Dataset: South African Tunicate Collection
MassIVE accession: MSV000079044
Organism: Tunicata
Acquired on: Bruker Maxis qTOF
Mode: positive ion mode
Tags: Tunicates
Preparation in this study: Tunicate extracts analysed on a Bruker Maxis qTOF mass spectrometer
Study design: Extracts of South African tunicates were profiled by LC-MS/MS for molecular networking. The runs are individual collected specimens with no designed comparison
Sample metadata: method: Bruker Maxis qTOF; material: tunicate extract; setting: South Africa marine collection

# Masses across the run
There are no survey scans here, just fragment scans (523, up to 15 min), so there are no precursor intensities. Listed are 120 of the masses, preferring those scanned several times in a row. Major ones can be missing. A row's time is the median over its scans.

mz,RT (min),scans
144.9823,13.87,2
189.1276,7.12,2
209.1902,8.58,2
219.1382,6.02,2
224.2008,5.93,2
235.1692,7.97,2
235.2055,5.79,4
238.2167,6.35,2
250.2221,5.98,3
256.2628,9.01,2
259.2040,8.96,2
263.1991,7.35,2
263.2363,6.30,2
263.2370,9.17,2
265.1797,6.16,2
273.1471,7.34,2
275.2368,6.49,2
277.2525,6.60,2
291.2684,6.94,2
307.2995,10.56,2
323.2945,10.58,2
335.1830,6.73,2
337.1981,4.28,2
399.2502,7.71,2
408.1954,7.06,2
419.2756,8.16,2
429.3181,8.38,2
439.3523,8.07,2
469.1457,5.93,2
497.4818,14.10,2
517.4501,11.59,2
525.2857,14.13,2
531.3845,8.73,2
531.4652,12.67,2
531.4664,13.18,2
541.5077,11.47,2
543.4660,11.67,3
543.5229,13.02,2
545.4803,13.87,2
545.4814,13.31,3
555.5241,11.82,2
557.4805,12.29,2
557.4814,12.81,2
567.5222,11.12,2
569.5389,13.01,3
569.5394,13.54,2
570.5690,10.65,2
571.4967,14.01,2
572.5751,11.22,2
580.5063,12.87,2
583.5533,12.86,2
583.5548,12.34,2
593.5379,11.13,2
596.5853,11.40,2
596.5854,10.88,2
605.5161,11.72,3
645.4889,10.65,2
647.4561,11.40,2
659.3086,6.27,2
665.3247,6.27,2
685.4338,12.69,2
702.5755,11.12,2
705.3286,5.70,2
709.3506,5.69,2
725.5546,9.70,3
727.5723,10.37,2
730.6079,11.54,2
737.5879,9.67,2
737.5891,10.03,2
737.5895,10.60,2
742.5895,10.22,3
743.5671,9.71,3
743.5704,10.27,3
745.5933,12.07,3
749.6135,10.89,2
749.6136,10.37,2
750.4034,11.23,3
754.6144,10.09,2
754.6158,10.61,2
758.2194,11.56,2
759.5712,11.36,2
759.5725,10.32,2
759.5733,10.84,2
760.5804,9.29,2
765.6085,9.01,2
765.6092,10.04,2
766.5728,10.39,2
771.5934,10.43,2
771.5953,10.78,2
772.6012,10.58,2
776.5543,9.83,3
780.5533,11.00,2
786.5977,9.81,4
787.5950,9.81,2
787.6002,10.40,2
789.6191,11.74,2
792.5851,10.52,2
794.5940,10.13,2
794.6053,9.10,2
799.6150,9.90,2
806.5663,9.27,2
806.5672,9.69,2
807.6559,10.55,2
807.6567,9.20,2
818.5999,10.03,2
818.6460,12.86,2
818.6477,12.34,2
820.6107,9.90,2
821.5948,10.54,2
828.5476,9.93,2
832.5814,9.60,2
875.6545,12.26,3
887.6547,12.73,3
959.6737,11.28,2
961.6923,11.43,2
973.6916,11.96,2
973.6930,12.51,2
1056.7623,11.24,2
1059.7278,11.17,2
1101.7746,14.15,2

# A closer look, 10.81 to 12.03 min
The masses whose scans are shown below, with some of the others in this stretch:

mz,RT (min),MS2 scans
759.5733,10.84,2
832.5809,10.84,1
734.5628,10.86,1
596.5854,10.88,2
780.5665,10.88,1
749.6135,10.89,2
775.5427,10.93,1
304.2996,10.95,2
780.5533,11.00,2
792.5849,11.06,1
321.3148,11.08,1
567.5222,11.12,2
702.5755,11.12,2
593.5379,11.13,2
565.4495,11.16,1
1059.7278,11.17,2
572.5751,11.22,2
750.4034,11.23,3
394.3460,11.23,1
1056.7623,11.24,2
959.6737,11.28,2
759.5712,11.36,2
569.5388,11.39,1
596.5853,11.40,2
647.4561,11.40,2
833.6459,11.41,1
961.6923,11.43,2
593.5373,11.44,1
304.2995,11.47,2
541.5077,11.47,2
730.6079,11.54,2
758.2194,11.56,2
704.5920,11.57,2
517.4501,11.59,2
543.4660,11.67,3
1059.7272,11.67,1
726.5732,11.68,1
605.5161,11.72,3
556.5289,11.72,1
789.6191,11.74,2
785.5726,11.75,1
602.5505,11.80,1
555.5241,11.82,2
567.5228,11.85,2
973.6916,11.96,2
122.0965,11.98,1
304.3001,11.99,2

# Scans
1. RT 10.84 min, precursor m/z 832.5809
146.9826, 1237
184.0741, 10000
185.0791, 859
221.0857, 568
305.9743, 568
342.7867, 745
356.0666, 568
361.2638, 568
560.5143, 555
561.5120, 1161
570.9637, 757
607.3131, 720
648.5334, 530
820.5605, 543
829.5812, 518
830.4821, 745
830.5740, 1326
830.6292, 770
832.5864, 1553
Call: Best ion formula, uncertain: C48H83NO8P+.
Annotated peaks: 184.0741 C5H15NO4P+; 560.5143 C33H71NO3P+; 832.5864 C48H83NO8P+ (precursor)

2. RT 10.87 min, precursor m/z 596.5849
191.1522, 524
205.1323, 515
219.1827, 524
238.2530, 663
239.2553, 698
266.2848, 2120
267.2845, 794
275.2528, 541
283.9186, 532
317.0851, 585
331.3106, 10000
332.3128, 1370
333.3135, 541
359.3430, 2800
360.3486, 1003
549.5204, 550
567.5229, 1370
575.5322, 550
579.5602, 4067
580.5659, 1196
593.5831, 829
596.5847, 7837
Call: Ranked ion formulas (unconfirmed): C40H74N3+, score 0.76. Under C40H74N3+: fragment formulas: 579.5602 C40H71N2+, 359.3430 C24H43N2+, 331.3106 C22H39N2+, 266.2848 C18H36N+, 238.2530 C16H32N+. Neutral losses: NH3 to 579.5602.

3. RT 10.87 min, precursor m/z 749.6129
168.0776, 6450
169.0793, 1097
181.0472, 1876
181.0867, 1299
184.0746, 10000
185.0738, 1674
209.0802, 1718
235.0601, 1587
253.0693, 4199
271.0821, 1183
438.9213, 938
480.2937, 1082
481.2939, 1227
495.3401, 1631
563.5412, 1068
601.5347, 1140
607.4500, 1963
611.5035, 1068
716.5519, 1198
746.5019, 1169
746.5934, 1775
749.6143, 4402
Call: Best ion formula, uncertain: C41H86N2O7P+. This scan alone may not settle the call.
Annotated peaks: 168.0776 C5H15NO3P+; 181.0867 C10H13O3+; 209.0802 C11H13O4+; 563.5412 C37H71O3+; 607.4500 C31H64N2O7P+ (C10H22 lost); 611.5035 C33H72O7P+ (C8H14N2 lost); 749.6143 C41H86N2O7P+ (precursor)

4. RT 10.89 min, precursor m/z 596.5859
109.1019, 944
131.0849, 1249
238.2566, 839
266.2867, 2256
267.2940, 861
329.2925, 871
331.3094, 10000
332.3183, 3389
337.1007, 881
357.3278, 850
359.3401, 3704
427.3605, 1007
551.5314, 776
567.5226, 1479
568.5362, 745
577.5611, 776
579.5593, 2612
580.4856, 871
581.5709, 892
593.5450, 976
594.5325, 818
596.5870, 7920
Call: Ranked ion formulas (unconfirmed): C40H74N3+, score 0.86. Under C40H74N3+: peaks explained: 579.5593 C40H71N2+, 551.5314 C38H67N2+, 359.3401 C24H43N2+, 357.3278 C24H41N2+, 331.3094 C22H39N2+, 266.2867 C18H36N+, 131.0849 C10H11+, 109.1019 C8H13+. Neutral losses: NH3 to 579.5593.

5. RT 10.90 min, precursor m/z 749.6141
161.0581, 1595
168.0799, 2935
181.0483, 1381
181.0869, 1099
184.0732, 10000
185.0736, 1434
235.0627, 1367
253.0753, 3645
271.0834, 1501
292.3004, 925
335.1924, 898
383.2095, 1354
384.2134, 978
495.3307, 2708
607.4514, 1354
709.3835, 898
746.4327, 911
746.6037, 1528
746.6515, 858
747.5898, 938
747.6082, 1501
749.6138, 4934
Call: A weak lead: PC O-33:1, C41H82NO7P, [M+NH4]+.
Annotated peaks: 181.0869 C10H13O3+; 184.0732 C5H15NO4P+; 292.3004 C20H38N+; 384.2134 C16H35NO7P+; 749.6138 C41H86N2O7P+ (precursor)

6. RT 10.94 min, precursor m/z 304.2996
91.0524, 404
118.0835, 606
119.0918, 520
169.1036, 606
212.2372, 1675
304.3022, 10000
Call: Ion formula C21H38N+; adduct and structure open.

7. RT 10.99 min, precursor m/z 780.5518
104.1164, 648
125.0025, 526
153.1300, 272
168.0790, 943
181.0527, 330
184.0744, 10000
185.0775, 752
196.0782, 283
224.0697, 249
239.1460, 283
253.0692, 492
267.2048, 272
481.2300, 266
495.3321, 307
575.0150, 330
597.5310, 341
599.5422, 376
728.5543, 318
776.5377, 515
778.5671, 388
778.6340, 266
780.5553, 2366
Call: PC 36:5, C44H78NO8P, [M+H]+; phosphatidylcholine by its class-specific fragments.
Annotated peaks: 168.0790 C5H15NO3P+; 184.0744 C5H15NO4P+; 780.5553 C44H79NO8P+ (precursor)

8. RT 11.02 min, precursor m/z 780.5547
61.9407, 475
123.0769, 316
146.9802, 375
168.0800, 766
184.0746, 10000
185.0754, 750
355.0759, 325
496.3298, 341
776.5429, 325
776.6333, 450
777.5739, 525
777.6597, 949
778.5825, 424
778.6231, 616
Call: Likely formula C44H78NO8P ([M+H]+, ion C44H79NO8P+). Likely class: Glycerophospholipids.

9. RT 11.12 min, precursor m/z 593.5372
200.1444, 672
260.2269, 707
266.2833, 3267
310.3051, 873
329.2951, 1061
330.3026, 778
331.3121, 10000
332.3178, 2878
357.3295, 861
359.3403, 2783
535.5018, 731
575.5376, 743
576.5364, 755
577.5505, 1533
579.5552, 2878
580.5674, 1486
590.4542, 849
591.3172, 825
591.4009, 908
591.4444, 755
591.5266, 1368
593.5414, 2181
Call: Ranked ion formulas (unconfirmed): C40H69N2O+, score 0.22.

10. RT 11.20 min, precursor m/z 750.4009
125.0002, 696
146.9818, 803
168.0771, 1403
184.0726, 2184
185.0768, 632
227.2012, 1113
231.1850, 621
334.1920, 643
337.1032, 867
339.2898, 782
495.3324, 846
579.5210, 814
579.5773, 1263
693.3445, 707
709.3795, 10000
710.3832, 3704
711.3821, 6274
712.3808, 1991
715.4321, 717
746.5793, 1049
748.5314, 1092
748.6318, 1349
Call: Ranked ion formulas (unconfirmed): C46H56NO8+, score 0.22.

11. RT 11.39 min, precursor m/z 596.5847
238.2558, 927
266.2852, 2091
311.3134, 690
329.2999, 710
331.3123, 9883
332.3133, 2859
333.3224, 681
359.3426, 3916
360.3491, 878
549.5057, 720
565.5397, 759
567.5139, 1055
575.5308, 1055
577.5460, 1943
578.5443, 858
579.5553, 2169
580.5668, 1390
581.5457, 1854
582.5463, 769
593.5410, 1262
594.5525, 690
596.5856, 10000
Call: Ranked ion formulas (unconfirmed): C40H74N3+, score 0.54. Under C40H74N3+: peaks explained: 359.3426 C24H43N2+, 331.3123 C22H39N2+, 266.2852 C18H36N+.

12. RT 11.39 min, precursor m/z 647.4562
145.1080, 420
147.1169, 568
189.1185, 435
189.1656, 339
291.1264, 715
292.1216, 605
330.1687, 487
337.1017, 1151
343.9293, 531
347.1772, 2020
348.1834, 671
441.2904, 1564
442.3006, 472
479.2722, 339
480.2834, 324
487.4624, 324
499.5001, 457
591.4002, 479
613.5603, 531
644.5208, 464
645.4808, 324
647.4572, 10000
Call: [M+H]+ of C42H63O3P; a weak lead is Irgafos 168, CC(C)(C)c1ccc(OP(Oc2ccc(C(C)(C)C)cc2C(C)(C)C)Oc2ccc(C(C)(C)C)cc2C(C)(C)C)c(C(C)(C)C)c1 or something close to it.

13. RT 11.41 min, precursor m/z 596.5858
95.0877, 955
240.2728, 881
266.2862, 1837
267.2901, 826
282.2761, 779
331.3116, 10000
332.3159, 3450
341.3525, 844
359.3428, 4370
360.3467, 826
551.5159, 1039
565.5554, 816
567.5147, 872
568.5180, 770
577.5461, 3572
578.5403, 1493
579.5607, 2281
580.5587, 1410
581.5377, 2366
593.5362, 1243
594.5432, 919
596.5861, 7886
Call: Ranked ion formulas (unconfirmed): C40H74N3+, score 0.60. Under C40H74N3+: assigned ions: 580.5587 C39H70N3+, 579.5607 C40H71N2+, 359.3428 C24H43N2+, 331.3116 C22H39N2+, 266.2862 C18H36N+. Neutral losses: NH3 to 579.5607.

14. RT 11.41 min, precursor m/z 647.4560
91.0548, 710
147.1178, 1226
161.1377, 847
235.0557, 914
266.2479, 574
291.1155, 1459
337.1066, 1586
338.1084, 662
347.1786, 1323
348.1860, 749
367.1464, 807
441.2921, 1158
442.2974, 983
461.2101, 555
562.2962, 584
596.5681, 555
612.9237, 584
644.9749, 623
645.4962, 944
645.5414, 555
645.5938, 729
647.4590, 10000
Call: Small ions: 147.1178 C11H15+, 91.0548 C7H7+. Commonly read as 91.0548 (benzyl or tropylium), though other structures fit.

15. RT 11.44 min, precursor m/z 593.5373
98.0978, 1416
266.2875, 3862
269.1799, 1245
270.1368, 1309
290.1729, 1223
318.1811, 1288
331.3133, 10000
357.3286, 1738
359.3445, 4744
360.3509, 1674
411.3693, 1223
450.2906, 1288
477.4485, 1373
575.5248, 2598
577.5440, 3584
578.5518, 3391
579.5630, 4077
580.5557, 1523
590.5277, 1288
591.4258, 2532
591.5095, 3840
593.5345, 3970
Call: Neutral losses: H2O to 575.5248. Small ions: 98.0978 C6H12N+.

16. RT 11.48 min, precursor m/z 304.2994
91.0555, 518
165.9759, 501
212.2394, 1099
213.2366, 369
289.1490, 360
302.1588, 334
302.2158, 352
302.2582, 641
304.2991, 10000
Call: Ion formula C21H38N+; adduct and structure open.

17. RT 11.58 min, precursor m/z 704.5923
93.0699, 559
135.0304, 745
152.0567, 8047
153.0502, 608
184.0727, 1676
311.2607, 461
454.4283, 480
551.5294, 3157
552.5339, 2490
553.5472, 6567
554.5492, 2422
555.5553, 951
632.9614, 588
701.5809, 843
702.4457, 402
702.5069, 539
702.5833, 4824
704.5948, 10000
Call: Ranked ion formulas (unconfirmed): C40H83NO6P+, score 0.45. Small ions: 93.0699 C7H9+.

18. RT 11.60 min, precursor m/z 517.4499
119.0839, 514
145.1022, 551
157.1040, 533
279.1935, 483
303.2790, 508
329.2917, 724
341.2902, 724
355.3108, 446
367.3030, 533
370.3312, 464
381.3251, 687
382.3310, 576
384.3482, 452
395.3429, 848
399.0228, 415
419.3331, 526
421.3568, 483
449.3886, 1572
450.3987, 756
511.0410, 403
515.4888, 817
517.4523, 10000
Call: Neutral losses: C5H8 to 449.3886. Small ions: 145.1022 C11H13+.

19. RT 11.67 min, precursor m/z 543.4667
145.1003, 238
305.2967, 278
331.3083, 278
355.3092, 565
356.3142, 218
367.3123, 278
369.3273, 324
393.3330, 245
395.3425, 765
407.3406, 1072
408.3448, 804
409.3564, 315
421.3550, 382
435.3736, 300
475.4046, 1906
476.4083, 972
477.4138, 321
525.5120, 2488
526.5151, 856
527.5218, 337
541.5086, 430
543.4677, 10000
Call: Neutral losses: C5H8 to 475.4046.

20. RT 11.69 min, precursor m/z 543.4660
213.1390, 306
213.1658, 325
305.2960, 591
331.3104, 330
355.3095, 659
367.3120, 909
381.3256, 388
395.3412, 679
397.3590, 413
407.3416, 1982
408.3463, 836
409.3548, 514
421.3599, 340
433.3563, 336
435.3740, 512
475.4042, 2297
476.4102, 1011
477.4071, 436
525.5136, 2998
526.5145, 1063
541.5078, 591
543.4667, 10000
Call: Neutral losses: C5H8 to 475.4042.

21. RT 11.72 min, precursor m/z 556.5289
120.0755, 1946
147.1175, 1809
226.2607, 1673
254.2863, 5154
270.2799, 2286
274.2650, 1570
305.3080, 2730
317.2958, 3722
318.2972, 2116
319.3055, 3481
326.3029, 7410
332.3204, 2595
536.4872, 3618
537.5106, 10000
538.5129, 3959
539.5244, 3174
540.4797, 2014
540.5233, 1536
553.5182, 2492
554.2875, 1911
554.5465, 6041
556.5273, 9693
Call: Likely formula C34H69NO4 ([M+H]+, ion C34H70NO4+).

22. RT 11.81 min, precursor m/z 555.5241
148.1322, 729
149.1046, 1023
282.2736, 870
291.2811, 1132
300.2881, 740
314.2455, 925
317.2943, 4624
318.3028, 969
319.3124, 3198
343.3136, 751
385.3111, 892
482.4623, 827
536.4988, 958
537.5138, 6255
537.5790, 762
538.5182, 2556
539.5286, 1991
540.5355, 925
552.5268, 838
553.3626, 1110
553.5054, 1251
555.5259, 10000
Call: Ranked ion formulas (unconfirmed): C37H67N2O+, score 0.78. If right, neutral C37H66N2O, [M+H]+. Under C37H67N2O+: fragment formulas: 537.5138 C37H65N2+, 343.3136 C23H39N2+, 319.3124 C21H39N2+, 317.2943 C21H37N2+, 291.2811 C19H35N2+. Neutral losses: H2O to 537.5138.

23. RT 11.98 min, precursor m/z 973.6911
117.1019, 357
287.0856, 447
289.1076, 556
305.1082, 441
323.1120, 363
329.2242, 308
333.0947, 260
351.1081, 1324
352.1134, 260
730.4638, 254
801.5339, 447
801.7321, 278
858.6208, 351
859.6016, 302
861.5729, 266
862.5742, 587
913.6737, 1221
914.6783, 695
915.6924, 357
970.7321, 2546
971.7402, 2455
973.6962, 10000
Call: Neutral losses: C2H4O2 to 913.6737. Small ions: 117.1019 C5H13N2O+.

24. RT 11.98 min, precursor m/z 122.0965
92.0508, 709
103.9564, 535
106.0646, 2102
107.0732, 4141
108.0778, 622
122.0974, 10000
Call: Likely formula C8H11N ([M+H]+, ion C8H12N+).
Annotated peaks: 92.0508 C6H6N+ (C2H6 lost); 106.0646 C7H8N+ (CH4 lost); 122.0974 C8H12N+ (precursor)

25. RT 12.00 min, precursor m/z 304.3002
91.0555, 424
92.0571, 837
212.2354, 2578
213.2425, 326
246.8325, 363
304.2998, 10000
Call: Ion formula C21H38N+; adduct and structure open. This scan alone may not settle the call.

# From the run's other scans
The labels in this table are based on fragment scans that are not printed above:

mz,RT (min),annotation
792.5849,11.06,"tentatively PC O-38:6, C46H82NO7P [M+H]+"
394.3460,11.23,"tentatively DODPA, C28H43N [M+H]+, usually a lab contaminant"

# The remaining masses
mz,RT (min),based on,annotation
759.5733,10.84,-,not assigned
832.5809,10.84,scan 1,tentatively C48H83NO8P+
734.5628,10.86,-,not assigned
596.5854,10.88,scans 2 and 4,not assigned
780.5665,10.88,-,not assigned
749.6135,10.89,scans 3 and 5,"tentatively PC O-33:1, C41H82NO7P [M+NH4]+"
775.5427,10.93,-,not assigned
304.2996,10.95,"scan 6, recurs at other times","probably C21H38N+ (perhaps background, or a peak's tail)"
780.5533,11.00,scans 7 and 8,"PC 36:5, C44H78NO8P [M+H]+"
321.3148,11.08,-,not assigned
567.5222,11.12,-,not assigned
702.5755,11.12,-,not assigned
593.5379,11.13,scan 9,not assigned
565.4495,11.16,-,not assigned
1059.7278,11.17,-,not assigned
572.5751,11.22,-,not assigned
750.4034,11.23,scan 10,not assigned
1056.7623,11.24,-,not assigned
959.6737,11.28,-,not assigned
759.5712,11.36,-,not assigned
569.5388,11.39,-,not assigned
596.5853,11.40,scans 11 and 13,not assigned
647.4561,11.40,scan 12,"tentatively Irgafos 168 or an isomer, C42H63O3P [M+H]+, usually a lab contaminant"
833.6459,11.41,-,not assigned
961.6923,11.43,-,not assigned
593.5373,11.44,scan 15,not assigned
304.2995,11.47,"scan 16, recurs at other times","probably C21H38N+ (perhaps background, or a peak's tail)"
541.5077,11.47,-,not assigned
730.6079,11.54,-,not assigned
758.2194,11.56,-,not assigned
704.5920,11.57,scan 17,not assigned
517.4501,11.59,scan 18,not assigned
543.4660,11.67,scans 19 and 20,not assigned
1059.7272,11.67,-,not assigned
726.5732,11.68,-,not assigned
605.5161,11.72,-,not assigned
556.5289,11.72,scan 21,probably C34H69NO4 [M+H]+
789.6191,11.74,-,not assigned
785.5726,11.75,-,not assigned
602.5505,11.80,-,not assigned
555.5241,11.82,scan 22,not assigned
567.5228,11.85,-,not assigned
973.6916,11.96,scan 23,not assigned
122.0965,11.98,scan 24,probably C8H11N [M+H]+
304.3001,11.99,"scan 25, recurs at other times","probably C21H38N+ (perhaps background, or a peak's tail)"